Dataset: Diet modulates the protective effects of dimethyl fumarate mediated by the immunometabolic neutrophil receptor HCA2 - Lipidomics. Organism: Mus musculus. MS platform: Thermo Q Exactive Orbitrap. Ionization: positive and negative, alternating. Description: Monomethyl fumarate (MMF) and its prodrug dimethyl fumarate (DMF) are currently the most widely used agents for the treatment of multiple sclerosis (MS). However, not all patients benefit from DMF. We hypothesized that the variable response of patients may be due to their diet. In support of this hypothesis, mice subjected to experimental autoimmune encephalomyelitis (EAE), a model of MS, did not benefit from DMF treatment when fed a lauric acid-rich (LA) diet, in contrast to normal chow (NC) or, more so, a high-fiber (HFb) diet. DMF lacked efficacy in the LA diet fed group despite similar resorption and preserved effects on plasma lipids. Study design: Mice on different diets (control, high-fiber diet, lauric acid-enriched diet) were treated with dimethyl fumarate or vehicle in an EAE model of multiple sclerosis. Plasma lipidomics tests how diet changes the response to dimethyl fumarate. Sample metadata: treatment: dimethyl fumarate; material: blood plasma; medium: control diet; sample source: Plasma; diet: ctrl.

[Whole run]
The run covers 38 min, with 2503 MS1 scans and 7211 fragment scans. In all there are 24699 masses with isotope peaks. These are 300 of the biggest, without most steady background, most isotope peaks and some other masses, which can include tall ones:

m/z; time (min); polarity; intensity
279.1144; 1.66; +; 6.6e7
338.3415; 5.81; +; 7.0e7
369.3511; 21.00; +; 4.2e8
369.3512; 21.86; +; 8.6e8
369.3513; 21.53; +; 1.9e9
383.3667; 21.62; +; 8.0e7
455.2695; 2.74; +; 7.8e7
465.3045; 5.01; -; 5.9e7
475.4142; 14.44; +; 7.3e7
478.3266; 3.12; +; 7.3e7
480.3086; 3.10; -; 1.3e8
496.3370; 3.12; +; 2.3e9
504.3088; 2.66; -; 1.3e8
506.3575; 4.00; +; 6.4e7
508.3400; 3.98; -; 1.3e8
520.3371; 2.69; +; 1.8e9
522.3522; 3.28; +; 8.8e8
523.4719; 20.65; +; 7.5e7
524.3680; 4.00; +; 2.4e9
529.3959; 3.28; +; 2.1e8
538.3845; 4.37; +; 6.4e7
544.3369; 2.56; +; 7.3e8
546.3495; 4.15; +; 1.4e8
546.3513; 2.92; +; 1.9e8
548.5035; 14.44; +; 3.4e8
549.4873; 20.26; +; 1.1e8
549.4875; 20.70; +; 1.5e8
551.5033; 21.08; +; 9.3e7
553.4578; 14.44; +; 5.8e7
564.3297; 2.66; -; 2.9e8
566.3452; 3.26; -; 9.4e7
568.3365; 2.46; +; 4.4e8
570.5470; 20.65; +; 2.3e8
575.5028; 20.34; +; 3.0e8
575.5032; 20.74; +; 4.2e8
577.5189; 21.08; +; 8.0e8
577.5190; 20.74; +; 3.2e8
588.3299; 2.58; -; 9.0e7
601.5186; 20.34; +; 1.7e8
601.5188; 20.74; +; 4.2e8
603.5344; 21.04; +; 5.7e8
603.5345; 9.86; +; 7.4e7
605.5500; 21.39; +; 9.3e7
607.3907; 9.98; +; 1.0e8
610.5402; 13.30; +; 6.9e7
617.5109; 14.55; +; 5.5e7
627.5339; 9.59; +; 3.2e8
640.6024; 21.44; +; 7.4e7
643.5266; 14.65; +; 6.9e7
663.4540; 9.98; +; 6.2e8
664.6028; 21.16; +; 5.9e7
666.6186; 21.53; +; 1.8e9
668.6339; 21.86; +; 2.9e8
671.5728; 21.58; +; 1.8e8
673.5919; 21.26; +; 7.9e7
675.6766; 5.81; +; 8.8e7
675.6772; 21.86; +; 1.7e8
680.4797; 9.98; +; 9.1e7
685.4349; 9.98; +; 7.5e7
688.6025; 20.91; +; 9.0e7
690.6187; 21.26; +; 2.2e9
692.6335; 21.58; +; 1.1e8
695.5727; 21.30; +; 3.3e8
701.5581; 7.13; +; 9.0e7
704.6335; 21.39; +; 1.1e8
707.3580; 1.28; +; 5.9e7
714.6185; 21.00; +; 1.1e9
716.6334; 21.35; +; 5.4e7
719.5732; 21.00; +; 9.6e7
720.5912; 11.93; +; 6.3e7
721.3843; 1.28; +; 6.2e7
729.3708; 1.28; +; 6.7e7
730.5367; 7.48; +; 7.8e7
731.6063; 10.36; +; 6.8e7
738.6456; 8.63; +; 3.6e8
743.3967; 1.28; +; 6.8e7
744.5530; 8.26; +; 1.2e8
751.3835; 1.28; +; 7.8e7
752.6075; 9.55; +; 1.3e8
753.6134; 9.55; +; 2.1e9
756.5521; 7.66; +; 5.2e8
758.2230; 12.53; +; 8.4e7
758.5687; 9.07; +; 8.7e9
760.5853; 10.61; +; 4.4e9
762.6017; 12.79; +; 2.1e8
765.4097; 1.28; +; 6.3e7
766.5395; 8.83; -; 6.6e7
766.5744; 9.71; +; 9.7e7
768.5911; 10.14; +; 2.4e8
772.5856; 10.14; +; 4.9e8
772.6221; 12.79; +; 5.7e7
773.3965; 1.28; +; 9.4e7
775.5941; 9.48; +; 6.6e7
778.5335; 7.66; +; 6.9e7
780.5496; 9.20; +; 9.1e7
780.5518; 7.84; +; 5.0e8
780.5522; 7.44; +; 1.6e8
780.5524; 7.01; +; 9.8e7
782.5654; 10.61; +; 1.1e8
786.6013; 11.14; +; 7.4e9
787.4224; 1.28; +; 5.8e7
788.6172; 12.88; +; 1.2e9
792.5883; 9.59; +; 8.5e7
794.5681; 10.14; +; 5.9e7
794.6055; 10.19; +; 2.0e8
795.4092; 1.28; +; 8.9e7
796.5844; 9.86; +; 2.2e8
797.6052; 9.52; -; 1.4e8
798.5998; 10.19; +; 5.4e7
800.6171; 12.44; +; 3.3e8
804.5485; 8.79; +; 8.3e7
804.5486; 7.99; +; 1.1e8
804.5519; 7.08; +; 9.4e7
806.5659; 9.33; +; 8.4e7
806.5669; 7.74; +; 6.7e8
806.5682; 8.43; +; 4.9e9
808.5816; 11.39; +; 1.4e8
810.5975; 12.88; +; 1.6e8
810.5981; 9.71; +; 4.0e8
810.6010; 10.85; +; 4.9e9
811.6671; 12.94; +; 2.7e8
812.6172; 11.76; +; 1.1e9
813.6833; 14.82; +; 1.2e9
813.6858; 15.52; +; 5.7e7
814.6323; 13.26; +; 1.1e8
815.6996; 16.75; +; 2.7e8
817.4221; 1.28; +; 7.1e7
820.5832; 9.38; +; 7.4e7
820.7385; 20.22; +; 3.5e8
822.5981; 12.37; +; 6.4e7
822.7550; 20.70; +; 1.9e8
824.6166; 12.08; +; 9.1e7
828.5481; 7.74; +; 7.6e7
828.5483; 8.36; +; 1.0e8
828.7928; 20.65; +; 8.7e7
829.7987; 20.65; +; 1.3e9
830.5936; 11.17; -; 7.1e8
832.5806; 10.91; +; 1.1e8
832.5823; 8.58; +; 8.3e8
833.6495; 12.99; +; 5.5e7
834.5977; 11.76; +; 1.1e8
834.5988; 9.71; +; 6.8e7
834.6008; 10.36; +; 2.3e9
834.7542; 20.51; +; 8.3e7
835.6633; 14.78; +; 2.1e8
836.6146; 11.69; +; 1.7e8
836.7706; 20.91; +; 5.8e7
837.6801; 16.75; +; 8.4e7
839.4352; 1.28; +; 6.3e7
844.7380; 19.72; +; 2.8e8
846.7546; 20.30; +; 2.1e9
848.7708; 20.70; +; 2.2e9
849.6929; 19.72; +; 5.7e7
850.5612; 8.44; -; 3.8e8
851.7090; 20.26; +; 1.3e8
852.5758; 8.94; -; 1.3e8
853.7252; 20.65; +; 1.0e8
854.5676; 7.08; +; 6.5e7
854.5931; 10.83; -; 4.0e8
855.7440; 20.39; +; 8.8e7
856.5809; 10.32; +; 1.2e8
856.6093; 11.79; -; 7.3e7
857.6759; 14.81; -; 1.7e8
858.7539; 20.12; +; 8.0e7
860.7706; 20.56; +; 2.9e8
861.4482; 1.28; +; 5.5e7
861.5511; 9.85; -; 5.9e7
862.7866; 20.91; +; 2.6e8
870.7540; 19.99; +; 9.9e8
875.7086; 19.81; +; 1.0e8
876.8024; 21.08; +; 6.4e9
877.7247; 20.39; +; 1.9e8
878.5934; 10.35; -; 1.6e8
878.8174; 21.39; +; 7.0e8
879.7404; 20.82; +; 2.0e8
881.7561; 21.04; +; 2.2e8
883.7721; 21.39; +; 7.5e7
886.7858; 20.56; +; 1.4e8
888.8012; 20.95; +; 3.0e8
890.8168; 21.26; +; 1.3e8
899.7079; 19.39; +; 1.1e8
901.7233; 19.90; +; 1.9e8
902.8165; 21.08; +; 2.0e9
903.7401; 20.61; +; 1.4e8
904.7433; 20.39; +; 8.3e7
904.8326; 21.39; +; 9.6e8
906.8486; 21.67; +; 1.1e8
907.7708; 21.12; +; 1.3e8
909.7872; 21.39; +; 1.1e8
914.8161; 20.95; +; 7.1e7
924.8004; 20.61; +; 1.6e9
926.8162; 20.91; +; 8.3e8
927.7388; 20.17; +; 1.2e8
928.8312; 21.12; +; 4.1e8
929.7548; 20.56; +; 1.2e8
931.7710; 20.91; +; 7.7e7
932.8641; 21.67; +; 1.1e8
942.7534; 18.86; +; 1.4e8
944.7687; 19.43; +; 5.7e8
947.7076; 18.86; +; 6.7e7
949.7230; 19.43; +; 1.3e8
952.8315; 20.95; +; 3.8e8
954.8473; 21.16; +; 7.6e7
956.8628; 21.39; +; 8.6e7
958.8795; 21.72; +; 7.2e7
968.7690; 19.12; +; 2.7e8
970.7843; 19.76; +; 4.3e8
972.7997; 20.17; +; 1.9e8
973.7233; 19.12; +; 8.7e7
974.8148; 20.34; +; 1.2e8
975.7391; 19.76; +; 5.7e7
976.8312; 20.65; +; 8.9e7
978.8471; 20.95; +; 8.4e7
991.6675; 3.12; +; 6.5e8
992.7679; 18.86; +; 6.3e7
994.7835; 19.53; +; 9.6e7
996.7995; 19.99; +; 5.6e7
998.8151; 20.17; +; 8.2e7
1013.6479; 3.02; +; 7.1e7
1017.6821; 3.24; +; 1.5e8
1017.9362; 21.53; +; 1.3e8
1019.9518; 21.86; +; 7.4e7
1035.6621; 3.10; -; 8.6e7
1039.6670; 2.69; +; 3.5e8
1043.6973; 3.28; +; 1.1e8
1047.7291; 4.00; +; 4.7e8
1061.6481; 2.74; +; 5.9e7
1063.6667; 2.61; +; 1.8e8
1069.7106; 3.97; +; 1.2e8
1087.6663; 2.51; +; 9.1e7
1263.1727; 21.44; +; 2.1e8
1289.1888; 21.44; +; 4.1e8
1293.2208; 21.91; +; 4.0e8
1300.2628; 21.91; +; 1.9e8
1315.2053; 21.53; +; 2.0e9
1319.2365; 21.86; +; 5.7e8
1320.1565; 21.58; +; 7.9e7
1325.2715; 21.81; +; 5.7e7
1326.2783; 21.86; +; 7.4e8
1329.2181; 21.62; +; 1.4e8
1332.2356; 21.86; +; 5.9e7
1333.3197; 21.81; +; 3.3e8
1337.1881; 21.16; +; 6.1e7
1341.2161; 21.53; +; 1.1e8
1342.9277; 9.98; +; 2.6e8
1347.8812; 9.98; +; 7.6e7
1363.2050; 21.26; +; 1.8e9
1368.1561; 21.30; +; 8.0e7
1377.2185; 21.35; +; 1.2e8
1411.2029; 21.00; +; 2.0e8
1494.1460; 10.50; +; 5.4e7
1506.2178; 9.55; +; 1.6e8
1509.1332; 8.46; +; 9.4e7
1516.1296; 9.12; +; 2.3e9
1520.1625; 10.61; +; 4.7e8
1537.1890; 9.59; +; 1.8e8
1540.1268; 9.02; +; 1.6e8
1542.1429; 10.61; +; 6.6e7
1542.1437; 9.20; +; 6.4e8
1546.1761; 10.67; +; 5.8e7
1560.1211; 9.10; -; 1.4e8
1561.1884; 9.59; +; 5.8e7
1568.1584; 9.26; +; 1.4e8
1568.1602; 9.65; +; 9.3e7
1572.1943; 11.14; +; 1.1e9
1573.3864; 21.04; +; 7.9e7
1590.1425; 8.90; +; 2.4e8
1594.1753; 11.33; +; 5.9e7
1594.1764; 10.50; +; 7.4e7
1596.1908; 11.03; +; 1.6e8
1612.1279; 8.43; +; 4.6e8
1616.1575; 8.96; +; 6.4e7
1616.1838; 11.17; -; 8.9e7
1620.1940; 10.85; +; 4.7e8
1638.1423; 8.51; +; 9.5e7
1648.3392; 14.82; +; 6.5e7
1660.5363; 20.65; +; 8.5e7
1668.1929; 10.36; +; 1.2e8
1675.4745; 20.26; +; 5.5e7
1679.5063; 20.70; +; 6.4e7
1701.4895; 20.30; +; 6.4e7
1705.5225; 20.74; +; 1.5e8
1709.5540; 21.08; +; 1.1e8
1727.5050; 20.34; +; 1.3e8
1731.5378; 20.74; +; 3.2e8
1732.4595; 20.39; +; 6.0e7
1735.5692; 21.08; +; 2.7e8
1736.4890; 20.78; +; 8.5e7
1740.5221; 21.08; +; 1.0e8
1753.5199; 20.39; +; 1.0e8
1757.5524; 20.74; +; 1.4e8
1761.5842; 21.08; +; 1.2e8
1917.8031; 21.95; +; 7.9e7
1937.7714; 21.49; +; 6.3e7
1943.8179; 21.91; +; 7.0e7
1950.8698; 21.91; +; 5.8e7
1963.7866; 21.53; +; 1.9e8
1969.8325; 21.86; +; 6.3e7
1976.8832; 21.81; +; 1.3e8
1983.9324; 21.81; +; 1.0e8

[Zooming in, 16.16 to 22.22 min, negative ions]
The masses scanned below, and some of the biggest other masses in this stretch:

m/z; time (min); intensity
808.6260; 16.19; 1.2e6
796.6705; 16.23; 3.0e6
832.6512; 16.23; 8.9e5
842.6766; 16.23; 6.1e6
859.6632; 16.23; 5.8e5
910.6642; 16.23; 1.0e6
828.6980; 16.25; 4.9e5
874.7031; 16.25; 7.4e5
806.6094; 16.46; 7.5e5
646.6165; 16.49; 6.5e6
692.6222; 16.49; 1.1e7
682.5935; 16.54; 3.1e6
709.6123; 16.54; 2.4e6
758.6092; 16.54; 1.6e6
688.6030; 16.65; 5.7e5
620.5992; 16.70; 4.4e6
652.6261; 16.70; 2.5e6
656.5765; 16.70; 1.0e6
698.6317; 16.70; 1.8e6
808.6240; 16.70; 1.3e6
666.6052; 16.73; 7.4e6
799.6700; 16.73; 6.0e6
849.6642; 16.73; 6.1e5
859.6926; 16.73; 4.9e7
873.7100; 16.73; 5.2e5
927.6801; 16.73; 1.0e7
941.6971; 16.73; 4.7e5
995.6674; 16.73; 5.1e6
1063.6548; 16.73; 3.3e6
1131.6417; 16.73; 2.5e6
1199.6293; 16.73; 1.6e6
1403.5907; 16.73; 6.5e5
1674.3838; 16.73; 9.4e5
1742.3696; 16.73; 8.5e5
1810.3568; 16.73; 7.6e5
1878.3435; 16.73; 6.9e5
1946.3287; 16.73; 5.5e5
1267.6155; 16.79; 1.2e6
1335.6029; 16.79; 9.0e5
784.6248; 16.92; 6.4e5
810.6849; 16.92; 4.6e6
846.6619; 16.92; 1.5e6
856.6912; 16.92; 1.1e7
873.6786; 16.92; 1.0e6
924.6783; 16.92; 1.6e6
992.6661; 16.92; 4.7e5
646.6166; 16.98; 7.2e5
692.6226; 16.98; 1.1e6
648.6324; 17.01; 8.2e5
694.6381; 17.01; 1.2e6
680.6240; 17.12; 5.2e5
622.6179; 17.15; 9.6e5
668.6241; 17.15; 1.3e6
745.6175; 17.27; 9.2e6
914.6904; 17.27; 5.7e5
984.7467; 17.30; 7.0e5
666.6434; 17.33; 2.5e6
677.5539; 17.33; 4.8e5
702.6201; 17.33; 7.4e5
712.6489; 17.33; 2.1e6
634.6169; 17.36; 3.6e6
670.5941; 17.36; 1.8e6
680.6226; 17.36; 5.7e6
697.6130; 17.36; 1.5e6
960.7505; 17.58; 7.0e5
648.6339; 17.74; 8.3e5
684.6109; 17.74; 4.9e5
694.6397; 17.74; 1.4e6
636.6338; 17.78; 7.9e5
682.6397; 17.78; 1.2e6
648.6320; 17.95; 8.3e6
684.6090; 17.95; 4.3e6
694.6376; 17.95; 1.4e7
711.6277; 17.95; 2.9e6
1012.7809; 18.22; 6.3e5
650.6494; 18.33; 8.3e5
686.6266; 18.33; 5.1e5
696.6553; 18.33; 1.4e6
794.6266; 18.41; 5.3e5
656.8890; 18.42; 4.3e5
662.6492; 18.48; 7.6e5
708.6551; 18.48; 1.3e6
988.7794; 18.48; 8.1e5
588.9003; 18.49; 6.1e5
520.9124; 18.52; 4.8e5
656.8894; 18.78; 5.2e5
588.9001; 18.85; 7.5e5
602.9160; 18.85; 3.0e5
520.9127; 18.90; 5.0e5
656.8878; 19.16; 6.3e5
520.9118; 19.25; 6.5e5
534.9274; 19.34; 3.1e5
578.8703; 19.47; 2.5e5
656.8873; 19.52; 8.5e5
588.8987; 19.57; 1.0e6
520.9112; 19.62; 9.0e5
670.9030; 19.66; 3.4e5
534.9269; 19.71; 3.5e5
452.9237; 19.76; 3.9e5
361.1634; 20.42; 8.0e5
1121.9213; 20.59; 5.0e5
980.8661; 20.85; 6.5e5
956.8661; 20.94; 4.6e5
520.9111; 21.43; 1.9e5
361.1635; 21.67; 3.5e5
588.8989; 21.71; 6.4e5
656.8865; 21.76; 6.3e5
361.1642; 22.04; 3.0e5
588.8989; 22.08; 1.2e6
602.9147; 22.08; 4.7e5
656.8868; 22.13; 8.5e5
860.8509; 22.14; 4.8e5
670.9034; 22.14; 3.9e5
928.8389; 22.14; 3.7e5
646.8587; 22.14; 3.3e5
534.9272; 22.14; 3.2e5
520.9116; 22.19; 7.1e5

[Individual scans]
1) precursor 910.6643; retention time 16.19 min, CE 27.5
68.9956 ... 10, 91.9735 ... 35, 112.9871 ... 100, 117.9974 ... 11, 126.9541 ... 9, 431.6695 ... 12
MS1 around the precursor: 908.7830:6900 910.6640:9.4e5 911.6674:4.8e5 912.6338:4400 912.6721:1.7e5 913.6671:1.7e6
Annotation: Probably HexCer 41:1;O2, C47H91NO8, as [M+CF3COO]-. This ion alone may not settle the call.
Peak formulas, by exact mass:
68.9956 CF3-
112.9871 C2F3O2-

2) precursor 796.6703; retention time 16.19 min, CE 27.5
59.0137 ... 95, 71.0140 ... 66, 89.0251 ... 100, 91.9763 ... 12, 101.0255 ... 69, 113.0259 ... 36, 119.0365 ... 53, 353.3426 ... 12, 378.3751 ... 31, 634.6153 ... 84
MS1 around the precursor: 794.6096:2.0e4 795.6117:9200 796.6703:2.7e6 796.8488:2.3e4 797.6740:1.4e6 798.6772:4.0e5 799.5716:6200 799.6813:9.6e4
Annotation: Elutes with scan 1, and together they fit one molecule, C47H91NO8, as [M+CF3COO]- there and [M-H]- here. [M-H]- of HexCer 41:1;O2, C47H91NO8.
Peak formulas, by exact mass:
59.0137 C2H3O2-
71.0140 C3H3O2-
89.0251 C3H5O3-
101.0255 C4H5O3-
113.0259 C5H5O3-
119.0365 C4H7O4-
353.3426 C23H45O2-
378.3751 C25H48NO-
634.6153 C41H80NO3-

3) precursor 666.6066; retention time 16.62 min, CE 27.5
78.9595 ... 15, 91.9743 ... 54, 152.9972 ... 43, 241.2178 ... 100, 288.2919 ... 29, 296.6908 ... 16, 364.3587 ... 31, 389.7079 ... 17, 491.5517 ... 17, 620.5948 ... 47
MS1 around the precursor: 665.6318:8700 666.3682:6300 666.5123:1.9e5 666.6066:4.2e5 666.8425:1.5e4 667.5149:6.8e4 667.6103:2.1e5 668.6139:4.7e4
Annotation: Best ion formula, uncertain: C41H80NO5-. Class: Sphingolipids. This ion alone may not settle the call.
Peak formulas, by exact mass:
241.2178 C15H29O2-
288.2919 C17H38NO2-
364.3587 C24H46NO-

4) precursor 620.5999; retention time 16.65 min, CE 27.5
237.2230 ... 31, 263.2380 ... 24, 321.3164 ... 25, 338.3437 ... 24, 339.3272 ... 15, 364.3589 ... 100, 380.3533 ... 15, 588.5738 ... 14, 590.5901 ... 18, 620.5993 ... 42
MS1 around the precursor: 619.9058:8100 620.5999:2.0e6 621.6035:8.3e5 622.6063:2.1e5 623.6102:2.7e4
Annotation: Elutes with scan 3, and together they fit one molecule, C40H79NO3, as [M+HCOO]- there and [M-H]- here. [M-H]- of C40H79NO3. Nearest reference: Cer 40:1;O2; the fit is partial.
Peak formulas, by exact mass:
237.2230 C16H29O-
263.2380 C18H31O-
321.3164 C22H41O-
338.3437 C22H44NO-
339.3272 C22H43O2-
364.3589 C24H46NO-
380.3533 C24H46NO2-
588.5738 C39H74NO2-
590.5901 C39H76NO2-
620.5993 C40H78NO3- (precursor)

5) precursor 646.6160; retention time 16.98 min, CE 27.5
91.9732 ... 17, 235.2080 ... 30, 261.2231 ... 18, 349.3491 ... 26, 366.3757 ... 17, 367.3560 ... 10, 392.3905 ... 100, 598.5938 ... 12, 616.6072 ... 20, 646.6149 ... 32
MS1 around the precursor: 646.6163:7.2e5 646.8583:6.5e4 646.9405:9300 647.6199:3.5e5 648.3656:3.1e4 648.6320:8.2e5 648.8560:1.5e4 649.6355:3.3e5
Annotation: Composition C42H80NO3-; not identified further.
Peak formulas, by exact mass:
235.2080 C16H27O-
261.2231 C18H29O-
349.3491 C24H45O-
366.3757 C24H48NO-
392.3905 C26H50NO-
598.5938 C41H76NO-
616.6072 C41H78NO2-
646.6149 C42H80NO3- (precursor)

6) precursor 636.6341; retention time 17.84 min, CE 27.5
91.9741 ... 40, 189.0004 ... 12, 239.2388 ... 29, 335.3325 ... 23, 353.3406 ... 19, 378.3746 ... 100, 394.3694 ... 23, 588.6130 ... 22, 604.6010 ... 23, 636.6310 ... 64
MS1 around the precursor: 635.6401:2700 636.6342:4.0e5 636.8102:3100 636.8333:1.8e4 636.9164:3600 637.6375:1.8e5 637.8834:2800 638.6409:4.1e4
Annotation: Tentatively the lipid Cer 41:0;O2 (C41H83NO3, [M-H]-). This ion alone may not settle the call.
Peak formulas, by exact mass:
239.2388 C16H31O-
335.3325 C23H43O-
378.3746 C25H48NO-
394.3694 C25H48NO2-
588.6130 C40H78NO-
636.6310 C41H82NO3- (precursor)

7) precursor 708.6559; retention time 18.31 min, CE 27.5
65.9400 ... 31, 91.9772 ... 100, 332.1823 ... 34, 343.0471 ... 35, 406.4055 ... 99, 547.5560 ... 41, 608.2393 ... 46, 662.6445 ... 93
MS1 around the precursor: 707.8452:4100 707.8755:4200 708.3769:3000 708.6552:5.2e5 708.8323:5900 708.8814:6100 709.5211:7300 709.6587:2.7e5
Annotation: Best ion formula, uncertain: C44H86NO5-. A better scan would help confirm this.

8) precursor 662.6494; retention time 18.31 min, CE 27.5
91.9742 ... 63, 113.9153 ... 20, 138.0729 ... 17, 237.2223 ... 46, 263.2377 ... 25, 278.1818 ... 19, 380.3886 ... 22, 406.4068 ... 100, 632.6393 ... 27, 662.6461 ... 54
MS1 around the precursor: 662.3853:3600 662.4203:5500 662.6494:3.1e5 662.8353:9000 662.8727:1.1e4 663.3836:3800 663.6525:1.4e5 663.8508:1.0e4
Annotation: C43H84NO3-; most likely C43H85NO3 as [M-H]-. No structure assigned. Class: Sphingolipids. A better scan would help confirm this.
Peak formulas, by exact mass:
237.2223 C16H29O-
263.2377 C18H31O-
380.3886 C25H50NO-
406.4068 C27H52NO-
632.6393 C42H82NO2-
662.6461 C43H84NO3- (precursor)

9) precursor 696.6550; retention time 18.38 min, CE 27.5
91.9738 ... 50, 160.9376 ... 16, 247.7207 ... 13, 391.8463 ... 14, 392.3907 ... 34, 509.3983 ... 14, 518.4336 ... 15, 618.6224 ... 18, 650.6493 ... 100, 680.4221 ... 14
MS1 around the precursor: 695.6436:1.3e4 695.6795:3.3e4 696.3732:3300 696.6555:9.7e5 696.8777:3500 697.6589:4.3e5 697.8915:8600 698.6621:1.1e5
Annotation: Best ion formula, uncertain: C43H86NO5-. This ion alone may not settle the call.
Peak formulas, by exact mass:
392.3907 C26H50NO-
618.6224 C41H80NO2-
650.6493 C42H84NO3-

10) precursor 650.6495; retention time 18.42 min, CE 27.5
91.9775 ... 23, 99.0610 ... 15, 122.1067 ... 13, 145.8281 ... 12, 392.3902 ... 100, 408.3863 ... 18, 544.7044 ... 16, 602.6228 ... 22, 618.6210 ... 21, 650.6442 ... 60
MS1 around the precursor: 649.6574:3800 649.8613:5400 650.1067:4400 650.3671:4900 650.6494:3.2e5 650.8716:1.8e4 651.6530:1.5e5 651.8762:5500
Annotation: Appears at about the same time as scan 9, and the two masses fit one molecule, C42H85NO3, as [M+HCOO]- there and [M-H]- here. Probably Cer 42:0;O2, C42H85NO3, as [M-H]-.
Peak formulas, by exact mass:
392.3902 C26H50NO-
408.3863 C26H50NO2-
602.6228 C41H80NO-
618.6210 C41H80NO2-
650.6442 C42H84NO3- (precursor)

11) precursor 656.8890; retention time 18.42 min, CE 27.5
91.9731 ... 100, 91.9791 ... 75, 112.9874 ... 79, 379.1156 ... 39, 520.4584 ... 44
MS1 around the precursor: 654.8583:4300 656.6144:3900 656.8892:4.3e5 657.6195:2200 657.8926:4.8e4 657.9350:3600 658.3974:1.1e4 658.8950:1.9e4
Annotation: Likely inorganic or metal-containing ion.

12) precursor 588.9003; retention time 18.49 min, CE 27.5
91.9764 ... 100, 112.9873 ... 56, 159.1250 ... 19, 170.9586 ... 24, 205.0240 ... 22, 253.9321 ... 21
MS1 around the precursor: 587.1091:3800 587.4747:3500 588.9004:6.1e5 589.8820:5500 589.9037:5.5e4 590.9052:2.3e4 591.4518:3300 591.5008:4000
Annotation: Likely inorganic or metal-containing ion.

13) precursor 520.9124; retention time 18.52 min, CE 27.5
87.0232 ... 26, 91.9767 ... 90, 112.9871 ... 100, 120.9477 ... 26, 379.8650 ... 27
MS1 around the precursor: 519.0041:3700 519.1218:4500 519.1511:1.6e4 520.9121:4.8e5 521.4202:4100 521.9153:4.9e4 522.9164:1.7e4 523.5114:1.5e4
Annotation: Likely inorganic or metal-containing ion.

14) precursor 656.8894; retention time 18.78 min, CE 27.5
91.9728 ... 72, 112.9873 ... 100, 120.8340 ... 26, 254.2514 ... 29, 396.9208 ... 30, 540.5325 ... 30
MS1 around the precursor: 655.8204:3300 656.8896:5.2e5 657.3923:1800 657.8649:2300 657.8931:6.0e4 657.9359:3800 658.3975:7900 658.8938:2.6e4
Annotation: Likely inorganic or metal-containing ion.

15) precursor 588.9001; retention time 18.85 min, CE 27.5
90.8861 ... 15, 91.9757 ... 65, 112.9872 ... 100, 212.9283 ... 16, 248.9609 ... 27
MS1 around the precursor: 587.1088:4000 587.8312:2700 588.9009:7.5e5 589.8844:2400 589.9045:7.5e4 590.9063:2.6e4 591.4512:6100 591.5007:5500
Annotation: Likely inorganic or metal-containing ion.

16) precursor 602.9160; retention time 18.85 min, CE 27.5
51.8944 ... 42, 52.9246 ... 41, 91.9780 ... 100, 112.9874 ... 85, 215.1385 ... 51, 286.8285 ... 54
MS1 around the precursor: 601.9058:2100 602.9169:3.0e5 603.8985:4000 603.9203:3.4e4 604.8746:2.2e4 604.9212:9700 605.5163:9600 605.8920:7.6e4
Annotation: Likely inorganic or metal-containing ion.

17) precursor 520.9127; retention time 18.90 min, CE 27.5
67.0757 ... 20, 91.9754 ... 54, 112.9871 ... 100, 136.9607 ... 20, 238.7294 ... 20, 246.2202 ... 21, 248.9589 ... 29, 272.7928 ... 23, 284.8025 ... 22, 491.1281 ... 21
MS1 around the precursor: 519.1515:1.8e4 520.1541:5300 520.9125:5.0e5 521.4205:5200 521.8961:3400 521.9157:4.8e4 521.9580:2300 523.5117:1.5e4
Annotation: Likely inorganic or metal-containing ion.

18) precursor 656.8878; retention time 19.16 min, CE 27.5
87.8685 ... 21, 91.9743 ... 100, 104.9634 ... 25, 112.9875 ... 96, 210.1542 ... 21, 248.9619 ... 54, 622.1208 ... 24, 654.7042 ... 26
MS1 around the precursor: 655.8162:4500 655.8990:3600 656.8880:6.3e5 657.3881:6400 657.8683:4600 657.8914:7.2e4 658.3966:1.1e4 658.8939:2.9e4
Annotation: Likely inorganic or metal-containing ion. A better scan would help confirm this.

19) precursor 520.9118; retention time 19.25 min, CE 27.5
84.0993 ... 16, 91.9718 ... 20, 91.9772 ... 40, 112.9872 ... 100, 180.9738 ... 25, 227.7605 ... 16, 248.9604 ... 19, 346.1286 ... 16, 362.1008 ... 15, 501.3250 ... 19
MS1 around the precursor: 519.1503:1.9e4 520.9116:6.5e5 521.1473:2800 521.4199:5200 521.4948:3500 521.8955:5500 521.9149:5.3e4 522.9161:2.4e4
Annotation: Likely inorganic or metal-containing ion.

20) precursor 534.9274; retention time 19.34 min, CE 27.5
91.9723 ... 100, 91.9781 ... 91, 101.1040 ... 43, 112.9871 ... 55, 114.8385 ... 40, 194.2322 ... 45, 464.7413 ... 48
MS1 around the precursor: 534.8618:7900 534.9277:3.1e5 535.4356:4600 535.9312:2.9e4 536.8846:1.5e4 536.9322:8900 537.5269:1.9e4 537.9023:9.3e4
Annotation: Likely inorganic or metal-containing ion.

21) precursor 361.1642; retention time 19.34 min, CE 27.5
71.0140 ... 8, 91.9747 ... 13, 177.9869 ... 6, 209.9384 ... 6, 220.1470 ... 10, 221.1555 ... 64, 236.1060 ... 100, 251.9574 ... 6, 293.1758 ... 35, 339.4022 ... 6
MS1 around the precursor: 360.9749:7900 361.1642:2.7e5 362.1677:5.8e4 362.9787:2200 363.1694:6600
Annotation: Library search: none. Ranked ion formulas (unconfirmed): C20H25O6- 0.79. Top candidate: [M-H]- of C20H26O6. Assuming C20H25O6-: peaks explained: 221.1555 C14H21O2-, 71.0140 C3H3O2-.

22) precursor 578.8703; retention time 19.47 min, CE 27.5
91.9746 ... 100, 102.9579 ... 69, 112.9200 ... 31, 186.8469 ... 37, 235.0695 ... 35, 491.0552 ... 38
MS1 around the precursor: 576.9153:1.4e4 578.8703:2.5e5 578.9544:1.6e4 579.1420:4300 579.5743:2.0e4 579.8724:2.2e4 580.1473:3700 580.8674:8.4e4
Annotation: Likely inorganic or metal-containing ion.

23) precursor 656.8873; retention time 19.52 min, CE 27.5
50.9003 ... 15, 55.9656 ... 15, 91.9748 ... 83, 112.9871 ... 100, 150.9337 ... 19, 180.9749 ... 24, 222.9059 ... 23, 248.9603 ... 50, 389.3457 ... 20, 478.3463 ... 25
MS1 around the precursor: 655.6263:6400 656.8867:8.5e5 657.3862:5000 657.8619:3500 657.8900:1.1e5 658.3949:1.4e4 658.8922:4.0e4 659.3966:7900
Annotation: Likely inorganic or metal-containing ion.

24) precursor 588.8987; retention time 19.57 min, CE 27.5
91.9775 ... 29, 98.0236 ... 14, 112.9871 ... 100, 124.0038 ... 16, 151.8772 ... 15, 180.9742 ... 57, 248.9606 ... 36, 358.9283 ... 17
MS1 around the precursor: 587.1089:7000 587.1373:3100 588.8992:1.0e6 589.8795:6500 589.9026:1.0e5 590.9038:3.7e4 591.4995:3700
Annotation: Likely inorganic or metal-containing ion.

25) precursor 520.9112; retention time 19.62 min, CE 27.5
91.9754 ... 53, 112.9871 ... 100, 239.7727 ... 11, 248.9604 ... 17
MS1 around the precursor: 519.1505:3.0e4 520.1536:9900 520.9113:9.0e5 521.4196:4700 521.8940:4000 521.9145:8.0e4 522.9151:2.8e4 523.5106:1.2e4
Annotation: Likely inorganic or metal-containing ion.

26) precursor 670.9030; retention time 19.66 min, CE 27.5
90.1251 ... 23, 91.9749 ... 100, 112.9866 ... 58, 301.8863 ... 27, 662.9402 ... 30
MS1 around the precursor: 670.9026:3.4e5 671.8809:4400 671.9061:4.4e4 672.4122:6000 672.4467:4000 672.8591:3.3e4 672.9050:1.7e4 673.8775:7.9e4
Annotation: Likely inorganic or metal-containing ion.

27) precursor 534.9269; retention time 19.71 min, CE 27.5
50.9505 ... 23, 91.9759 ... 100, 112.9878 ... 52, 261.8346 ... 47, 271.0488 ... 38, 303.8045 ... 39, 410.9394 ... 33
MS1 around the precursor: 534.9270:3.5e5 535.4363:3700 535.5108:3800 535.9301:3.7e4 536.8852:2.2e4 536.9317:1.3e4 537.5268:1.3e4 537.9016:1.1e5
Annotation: Likely inorganic or metal-containing ion.

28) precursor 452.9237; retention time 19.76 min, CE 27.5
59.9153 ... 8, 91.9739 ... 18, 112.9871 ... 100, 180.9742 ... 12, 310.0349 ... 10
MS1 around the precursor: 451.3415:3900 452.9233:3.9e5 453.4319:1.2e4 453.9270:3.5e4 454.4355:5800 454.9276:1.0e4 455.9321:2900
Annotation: Likely inorganic or metal-containing ion.

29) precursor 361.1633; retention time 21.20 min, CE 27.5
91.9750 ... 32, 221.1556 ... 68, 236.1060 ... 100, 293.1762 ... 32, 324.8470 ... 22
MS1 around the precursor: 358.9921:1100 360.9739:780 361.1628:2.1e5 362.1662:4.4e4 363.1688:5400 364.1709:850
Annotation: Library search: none. Ranked ion formulas (unconfirmed): C20H25O6- 0.38.

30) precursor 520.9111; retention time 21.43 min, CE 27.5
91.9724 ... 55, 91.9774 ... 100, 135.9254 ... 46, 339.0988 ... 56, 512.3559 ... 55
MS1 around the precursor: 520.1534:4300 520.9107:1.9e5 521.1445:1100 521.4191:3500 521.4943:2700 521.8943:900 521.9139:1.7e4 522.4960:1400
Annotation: Likely inorganic or metal-containing ion.

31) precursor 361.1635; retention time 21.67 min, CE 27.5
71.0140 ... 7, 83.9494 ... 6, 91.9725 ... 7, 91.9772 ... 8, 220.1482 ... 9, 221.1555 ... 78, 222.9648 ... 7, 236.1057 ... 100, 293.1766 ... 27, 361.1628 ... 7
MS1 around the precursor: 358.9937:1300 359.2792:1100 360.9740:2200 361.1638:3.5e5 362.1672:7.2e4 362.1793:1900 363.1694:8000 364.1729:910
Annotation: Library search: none. Ranked ion formulas (unconfirmed): C20H25O6- 0.44. Fragments with one fitting formula: 71.0140 C3H3O2-.

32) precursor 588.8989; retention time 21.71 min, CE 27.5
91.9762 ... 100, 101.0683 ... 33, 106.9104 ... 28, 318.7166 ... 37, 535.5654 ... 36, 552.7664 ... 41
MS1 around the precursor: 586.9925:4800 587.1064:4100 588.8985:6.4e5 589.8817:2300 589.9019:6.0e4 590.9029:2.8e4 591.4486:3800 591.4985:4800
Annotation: Likely inorganic or metal-containing ion.

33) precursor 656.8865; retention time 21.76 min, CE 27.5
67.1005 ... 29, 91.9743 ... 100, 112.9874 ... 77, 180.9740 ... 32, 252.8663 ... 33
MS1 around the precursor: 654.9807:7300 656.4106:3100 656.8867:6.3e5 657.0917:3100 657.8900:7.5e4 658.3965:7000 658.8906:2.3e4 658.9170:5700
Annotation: Likely inorganic or metal-containing ion.

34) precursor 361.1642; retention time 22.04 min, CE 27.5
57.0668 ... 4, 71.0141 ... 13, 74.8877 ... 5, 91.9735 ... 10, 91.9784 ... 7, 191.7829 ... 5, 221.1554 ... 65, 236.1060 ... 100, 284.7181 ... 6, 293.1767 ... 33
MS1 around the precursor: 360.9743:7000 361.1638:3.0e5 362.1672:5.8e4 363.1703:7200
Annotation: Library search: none. Ranked ion formulas (unconfirmed): C20H25O6- 0.76. Top candidate: [M-H]- of C20H26O6. Assuming C20H25O6-: assigned product ions: 221.1554 C14H21O2-, 71.0141 C3H3O2-.

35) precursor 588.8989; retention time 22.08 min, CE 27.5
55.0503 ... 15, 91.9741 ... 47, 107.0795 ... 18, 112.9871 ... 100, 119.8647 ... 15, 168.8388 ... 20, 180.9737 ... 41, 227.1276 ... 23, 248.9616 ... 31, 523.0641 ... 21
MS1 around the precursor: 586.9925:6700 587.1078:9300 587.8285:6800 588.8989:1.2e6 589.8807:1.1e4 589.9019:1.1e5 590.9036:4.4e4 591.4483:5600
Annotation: Likely inorganic or metal-containing ion.

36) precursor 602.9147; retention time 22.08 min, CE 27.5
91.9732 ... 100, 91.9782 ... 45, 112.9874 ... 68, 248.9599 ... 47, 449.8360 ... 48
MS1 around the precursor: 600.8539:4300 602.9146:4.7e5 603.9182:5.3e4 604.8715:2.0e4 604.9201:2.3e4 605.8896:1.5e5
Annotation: Likely inorganic or metal-containing ion.

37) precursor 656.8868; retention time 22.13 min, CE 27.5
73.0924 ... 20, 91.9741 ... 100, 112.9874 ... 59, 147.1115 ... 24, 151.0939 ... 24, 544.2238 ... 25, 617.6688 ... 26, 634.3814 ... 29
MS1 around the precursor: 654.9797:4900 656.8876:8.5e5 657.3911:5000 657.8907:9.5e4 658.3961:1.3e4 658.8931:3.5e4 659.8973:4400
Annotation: Likely inorganic or metal-containing ion. A better scan would help confirm this.

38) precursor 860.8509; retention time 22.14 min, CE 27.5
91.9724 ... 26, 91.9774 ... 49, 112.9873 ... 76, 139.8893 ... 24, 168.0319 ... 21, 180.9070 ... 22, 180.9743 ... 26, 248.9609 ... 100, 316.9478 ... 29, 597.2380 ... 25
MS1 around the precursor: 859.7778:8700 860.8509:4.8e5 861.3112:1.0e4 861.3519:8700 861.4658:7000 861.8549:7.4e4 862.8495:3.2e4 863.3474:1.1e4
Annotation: Likely salt cluster ion: C13H13O26Na12-.

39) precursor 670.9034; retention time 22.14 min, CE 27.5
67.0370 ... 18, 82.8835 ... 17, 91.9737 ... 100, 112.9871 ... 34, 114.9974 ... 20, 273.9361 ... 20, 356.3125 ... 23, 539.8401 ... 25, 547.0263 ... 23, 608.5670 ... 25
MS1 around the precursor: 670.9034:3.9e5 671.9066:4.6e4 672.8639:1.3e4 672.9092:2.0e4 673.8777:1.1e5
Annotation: Likely inorganic or metal-containing ion.

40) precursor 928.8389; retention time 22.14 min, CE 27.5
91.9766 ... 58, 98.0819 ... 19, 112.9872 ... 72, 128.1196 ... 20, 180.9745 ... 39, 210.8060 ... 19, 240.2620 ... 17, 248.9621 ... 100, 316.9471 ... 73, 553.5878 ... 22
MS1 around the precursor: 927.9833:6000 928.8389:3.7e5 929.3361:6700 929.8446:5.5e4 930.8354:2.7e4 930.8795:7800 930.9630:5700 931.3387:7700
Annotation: Likely salt cluster ion: C14H14O28Na13-.

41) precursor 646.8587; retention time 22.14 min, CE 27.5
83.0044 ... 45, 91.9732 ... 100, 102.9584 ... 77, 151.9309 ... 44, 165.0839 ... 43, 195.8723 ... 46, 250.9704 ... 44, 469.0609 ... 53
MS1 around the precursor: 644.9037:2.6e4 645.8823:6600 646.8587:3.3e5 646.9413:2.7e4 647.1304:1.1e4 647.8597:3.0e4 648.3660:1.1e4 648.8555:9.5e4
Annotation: Likely inorganic or metal-containing ion.

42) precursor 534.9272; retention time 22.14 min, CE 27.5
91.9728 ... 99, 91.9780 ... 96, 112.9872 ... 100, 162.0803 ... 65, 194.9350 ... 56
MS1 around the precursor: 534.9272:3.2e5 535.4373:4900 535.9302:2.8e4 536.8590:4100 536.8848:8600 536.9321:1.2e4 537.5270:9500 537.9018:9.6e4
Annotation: Likely inorganic or metal-containing ion.

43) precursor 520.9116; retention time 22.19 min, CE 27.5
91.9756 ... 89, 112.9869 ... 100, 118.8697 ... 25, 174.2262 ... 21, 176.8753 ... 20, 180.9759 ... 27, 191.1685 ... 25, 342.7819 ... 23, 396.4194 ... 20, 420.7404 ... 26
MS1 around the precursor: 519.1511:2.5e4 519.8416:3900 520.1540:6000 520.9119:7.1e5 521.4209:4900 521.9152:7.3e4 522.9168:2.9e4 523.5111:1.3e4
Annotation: Likely inorganic or metal-containing ion.

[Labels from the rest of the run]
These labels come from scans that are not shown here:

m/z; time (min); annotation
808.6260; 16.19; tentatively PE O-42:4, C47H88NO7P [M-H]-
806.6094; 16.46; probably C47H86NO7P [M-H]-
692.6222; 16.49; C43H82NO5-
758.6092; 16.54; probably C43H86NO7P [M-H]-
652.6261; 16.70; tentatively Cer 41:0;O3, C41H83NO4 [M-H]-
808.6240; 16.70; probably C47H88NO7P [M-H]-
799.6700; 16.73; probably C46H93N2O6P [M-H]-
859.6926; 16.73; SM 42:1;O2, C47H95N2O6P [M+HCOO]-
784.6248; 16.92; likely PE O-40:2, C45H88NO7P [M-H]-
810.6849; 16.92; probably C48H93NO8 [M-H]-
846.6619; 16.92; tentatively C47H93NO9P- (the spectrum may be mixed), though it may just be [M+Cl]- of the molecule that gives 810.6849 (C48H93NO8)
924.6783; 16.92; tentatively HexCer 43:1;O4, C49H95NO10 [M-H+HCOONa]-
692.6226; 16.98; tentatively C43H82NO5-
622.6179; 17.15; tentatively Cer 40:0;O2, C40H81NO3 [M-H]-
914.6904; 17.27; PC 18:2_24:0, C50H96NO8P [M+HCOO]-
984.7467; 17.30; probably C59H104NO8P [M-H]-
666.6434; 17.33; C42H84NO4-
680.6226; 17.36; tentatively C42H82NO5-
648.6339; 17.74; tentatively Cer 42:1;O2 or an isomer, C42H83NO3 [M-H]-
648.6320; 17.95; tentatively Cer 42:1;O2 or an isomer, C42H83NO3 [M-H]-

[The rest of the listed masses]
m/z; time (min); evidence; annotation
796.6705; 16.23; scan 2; HexCer 41:1;O2, C47H91NO8 [M-H]-
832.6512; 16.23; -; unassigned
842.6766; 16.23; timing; probably [M+HCOO]- of the molecule that gives 796.6705 (HexCer 41:1;O2)
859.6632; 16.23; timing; probably [M+NO3]- of the molecule that gives 796.6705 (HexCer 41:1;O2)
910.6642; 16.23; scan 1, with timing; probably [M+CF3COO]- of the molecule that gives 796.6705 (HexCer 41:1;O2)
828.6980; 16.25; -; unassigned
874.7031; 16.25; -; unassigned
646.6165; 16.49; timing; probably [M-H]- of the molecule that gives 692.6222 (C42H81NO3)
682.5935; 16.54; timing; probably [M+Cl]- of the molecule that gives 692.6222 (C42H81NO3)
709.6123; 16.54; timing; probably [M+NO3]- of the molecule that gives 692.6222 (C42H81NO3)
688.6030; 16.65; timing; probably [M+Cl]- of the molecule that gives 652.6261 (tentatively Cer 41:0;O3)
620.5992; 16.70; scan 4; tentatively Cer 40:1;O2 or an isomer, C40H79NO3 [M-H]-
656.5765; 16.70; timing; probably [M+Cl]- of the molecule that gives 620.5992 (tentatively Cer 40:1;O2 or an isomer)
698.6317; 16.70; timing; probably [M+HCOO]- of the molecule that gives 652.6261 (tentatively Cer 41:0;O3)
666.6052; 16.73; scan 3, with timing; probably [M+HCOO]- of the molecule that gives 620.5992 (tentatively Cer 40:1;O2 or an isomer)
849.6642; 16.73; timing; probably [M+Cl]- of the molecule that gives 859.6926 (SM 42:1;O2)
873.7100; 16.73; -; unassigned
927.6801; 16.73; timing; probably [M+HCOO+HCOONa]- of the molecule that gives 859.6926 (SM 42:1;O2)
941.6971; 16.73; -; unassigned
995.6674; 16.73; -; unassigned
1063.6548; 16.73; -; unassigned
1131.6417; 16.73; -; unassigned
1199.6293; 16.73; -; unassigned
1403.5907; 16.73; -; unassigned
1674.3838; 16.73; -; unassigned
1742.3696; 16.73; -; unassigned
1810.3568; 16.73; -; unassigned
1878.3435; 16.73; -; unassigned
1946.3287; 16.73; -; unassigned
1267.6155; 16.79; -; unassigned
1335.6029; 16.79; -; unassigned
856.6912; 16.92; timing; probably [M-H]- of the molecule that gives 924.6783 (tentatively HexCer 43:1;O4)
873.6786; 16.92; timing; probably [M+NO3]- of the molecule that gives 810.6849 (C48H93NO8)
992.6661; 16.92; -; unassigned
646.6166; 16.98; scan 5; C42H80NO3-
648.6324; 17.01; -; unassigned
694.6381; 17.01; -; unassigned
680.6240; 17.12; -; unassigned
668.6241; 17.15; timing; probably [M+HCOO]- of the molecule that gives 622.6179 (tentatively Cer 40:0;O2)
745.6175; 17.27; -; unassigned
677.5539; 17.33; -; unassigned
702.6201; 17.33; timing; probably [M+Cl]- of the molecule that gives 666.6434 (C42H85NO4)
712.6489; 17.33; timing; probably [M+HCOO]- of the molecule that gives 666.6434 (C42H85NO4)
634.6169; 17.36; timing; probably [M-H]- of the molecule that gives 680.6226 (tentatively C41H81NO3)
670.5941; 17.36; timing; probably [M+Cl]- of the molecule that gives 680.6226 (tentatively C41H81NO3)
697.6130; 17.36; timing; probably [M+NO3]- of the molecule that gives 680.6226 (tentatively C41H81NO3)
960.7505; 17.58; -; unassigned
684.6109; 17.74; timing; probably [M+Cl]- of the molecule that gives 648.6339 (tentatively Cer 42:1;O2 or an isomer)
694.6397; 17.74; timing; probably [M+HCOO]- of the molecule that gives 648.6339 (tentatively Cer 42:1;O2 or an isomer)
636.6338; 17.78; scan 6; tentatively Cer 41:0;O2, C41H83NO3 [M-H]-
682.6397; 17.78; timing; probably [M+HCOO]- of the molecule that gives 636.6338 (tentatively Cer 41:0;O2)
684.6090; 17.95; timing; probably [M+Cl]- of the molecule that gives 648.6320 (tentatively Cer 42:1;O2 or an isomer)
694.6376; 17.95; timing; probably [M+HCOO]- of the molecule that gives 648.6320 (tentatively Cer 42:1;O2 or an isomer)
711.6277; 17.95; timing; probably [M+NO3]- of the molecule that gives 648.6320 (tentatively Cer 42:1;O2 or an isomer)
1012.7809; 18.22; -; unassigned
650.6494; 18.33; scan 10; likely Cer 42:0;O2, C42H85NO3 [M-H]-
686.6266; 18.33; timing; probably [M+Cl]- of the molecule that gives 650.6494 (likely Cer 42:0;O2)
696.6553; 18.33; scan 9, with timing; probably [M+HCOO]- of the molecule that gives 650.6494 (likely Cer 42:0;O2)
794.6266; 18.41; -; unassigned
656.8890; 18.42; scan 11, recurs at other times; probably an inorganic or metal-containing ion (perhaps background, or a peak's tail)
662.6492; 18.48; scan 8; probably C43H85NO3 [M-H]-
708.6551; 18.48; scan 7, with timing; probably [M+HCOO]- of the molecule that gives 662.6492 (C43H85NO3)
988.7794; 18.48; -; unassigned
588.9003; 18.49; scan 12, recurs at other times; probably an inorganic or metal-containing ion (perhaps background, or a peak's tail)
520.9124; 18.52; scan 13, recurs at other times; probably an inorganic or metal-containing ion (perhaps background, or a peak's tail)
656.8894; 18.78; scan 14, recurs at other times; probably an inorganic or metal-containing ion (perhaps background, or a peak's tail)
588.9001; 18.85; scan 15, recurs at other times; probably an inorganic or metal-containing ion (perhaps background, or a peak's tail)
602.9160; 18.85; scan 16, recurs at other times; probably an inorganic or metal-containing ion (perhaps background, or a peak's tail)
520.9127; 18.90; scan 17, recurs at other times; probably an inorganic or metal-containing ion (perhaps background, or a peak's tail)
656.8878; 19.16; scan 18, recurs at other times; probably an inorganic or metal-containing ion (perhaps background, or a peak's tail)
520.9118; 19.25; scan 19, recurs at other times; probably an inorganic or metal-containing ion (perhaps background, or a peak's tail)
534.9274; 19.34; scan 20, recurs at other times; probably an inorganic or metal-containing ion (perhaps background, or a peak's tail)
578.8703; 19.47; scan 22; probably an inorganic or metal-containing ion
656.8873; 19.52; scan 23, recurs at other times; probably an inorganic or metal-containing ion (perhaps background, or a peak's tail)
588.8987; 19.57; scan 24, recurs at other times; probably an inorganic or metal-containing ion (perhaps background, or a peak's tail)
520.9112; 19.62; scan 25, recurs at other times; probably an inorganic or metal-containing ion (perhaps background, or a peak's tail)
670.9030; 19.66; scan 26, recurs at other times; probably an inorganic or metal-containing ion (perhaps background, or a peak's tail)
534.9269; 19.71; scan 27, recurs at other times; probably an inorganic or metal-containing ion (perhaps background, or a peak's tail)
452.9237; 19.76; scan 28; probably an inorganic or metal-containing ion
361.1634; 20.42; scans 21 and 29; unassigned
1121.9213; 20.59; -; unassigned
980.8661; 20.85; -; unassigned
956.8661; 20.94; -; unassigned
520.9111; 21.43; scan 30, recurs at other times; probably an inorganic or metal-containing ion (perhaps background, or a peak's tail)
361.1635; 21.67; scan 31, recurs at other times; unassigned (perhaps background, or a peak's tail)
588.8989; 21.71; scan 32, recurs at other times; probably an inorganic or metal-containing ion (perhaps background, or a peak's tail)
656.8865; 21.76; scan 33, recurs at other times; probably an inorganic or metal-containing ion (perhaps background, or a peak's tail)
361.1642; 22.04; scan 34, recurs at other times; unassigned (perhaps background, or a peak's tail)
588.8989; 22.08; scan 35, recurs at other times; probably an inorganic or metal-containing ion (perhaps background, or a peak's tail)
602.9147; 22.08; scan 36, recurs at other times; probably an inorganic or metal-containing ion (perhaps background, or a peak's tail)
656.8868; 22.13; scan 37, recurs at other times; probably an inorganic or metal-containing ion (perhaps background, or a peak's tail)
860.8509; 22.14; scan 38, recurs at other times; probably a salt cluster ion (perhaps background, or a peak's tail)
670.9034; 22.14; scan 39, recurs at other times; probably an inorganic or metal-containing ion (perhaps background, or a peak's tail)
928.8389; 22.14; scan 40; probably a salt cluster ion
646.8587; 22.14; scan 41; probably an inorganic or metal-containing ion
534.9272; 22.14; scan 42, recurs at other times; probably an inorganic or metal-containing ion (perhaps background, or a peak's tail)
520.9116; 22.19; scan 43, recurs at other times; probably an inorganic or metal-containing ion (perhaps background, or a peak's tail)

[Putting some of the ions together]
- At 16.23 min, 4 masses probably come from one molecule, HexCer 41:1;O2 (C47H91NO8): 796.6705 [M-H]-, 842.6766 [M+HCOO]-, 859.6632 [M+NO3]- and 910.6642 [M+CF3COO]-.
- At 16.49 min, 4 masses probably come from one molecule, C42H81NO3: 692.6222 [M+HCOO]-, 646.6165 [M-H]-, 682.5935 [M+Cl]- and 709.6123 [M+NO3]-.
- At 16.70 min, 3 masses probably come from one molecule, tentatively Cer 40:1;O2 or an isomer (C40H79NO3): 620.5992 [M-H]-, 666.6052 [M+HCOO]- and 656.5765 [M+Cl]-.
- At 16.70 min, 3 masses probably come from one molecule, tentatively Cer 41:0;O3 (C41H83NO4): 652.6261 [M-H]-, 698.6317 [M+HCOO]- and 688.6030 [M+Cl]-.
- At 16.73 min, 3 masses probably come from one molecule, SM 42:1;O2 (C47H95N2O6P): 859.6926 [M+HCOO]-, 849.6642 [M+Cl]- and 927.6801 [M+HCOO+HCOONa]-.
- At 16.92 min, 2 masses probably come from one molecule, tentatively HexCer 43:1;O4 (C49H95NO10): 924.6783 [M-H+HCOONa]- and 856.6912 [M-H]-.
- At 16.92 min, 2 masses probably come from one molecule, C48H93NO8: 810.6849 [M-H]- and 873.6786 [M+NO3]-.
- At 17.15 min, 2 masses probably come from one molecule, tentatively Cer 40:0;O2 (C40H81NO3): 622.6179 [M-H]- and 668.6241 [M+HCOO]-.
- At 17.33 min, 3 masses probably come from one molecule, C42H85NO4: 666.6434 [M-H]-, 712.6489 [M+HCOO]- and 702.6201 [M+Cl]-.
- At 17.36 min, 4 masses probably come from one molecule, C41H81NO3: 680.6226 [M+HCOO]-, 634.6169 [M-H]-, 670.5941 [M+Cl]- and 697.6130 [M+NO3]-.
- At 17.74 min, 3 masses probably come from one molecule, tentatively Cer 42:1;O2 or an isomer (C42H83NO3): 648.6339 [M-H]-, 694.6397 [M+HCOO]- and 684.6109 [M+Cl]-.
- At 17.78 min, 2 masses probably come from one molecule, tentatively Cer 41:0;O2 (C41H83NO3): 636.6338 [M-H]- and 682.6397 [M+HCOO]-.
- At 17.95 min, 4 masses probably come from one molecule, tentatively Cer 42:1;O2 or an isomer (C42H83NO3): 648.6320 [M-H]-, 694.6376 [M+HCOO]-, 684.6090 [M+Cl]- and 711.6277 [M+NO3]-.
- At 18.33 min, 3 masses probably come from one molecule, likely Cer 42:0;O2 (C42H85NO3): 650.6494 [M-H]-, 696.6553 [M+HCOO]- and 686.6266 [M+Cl]-.
- At 18.48 min, 2 masses probably come from one molecule, C43H85NO3: 662.6492 [M-H]- and 708.6551 [M+HCOO]-.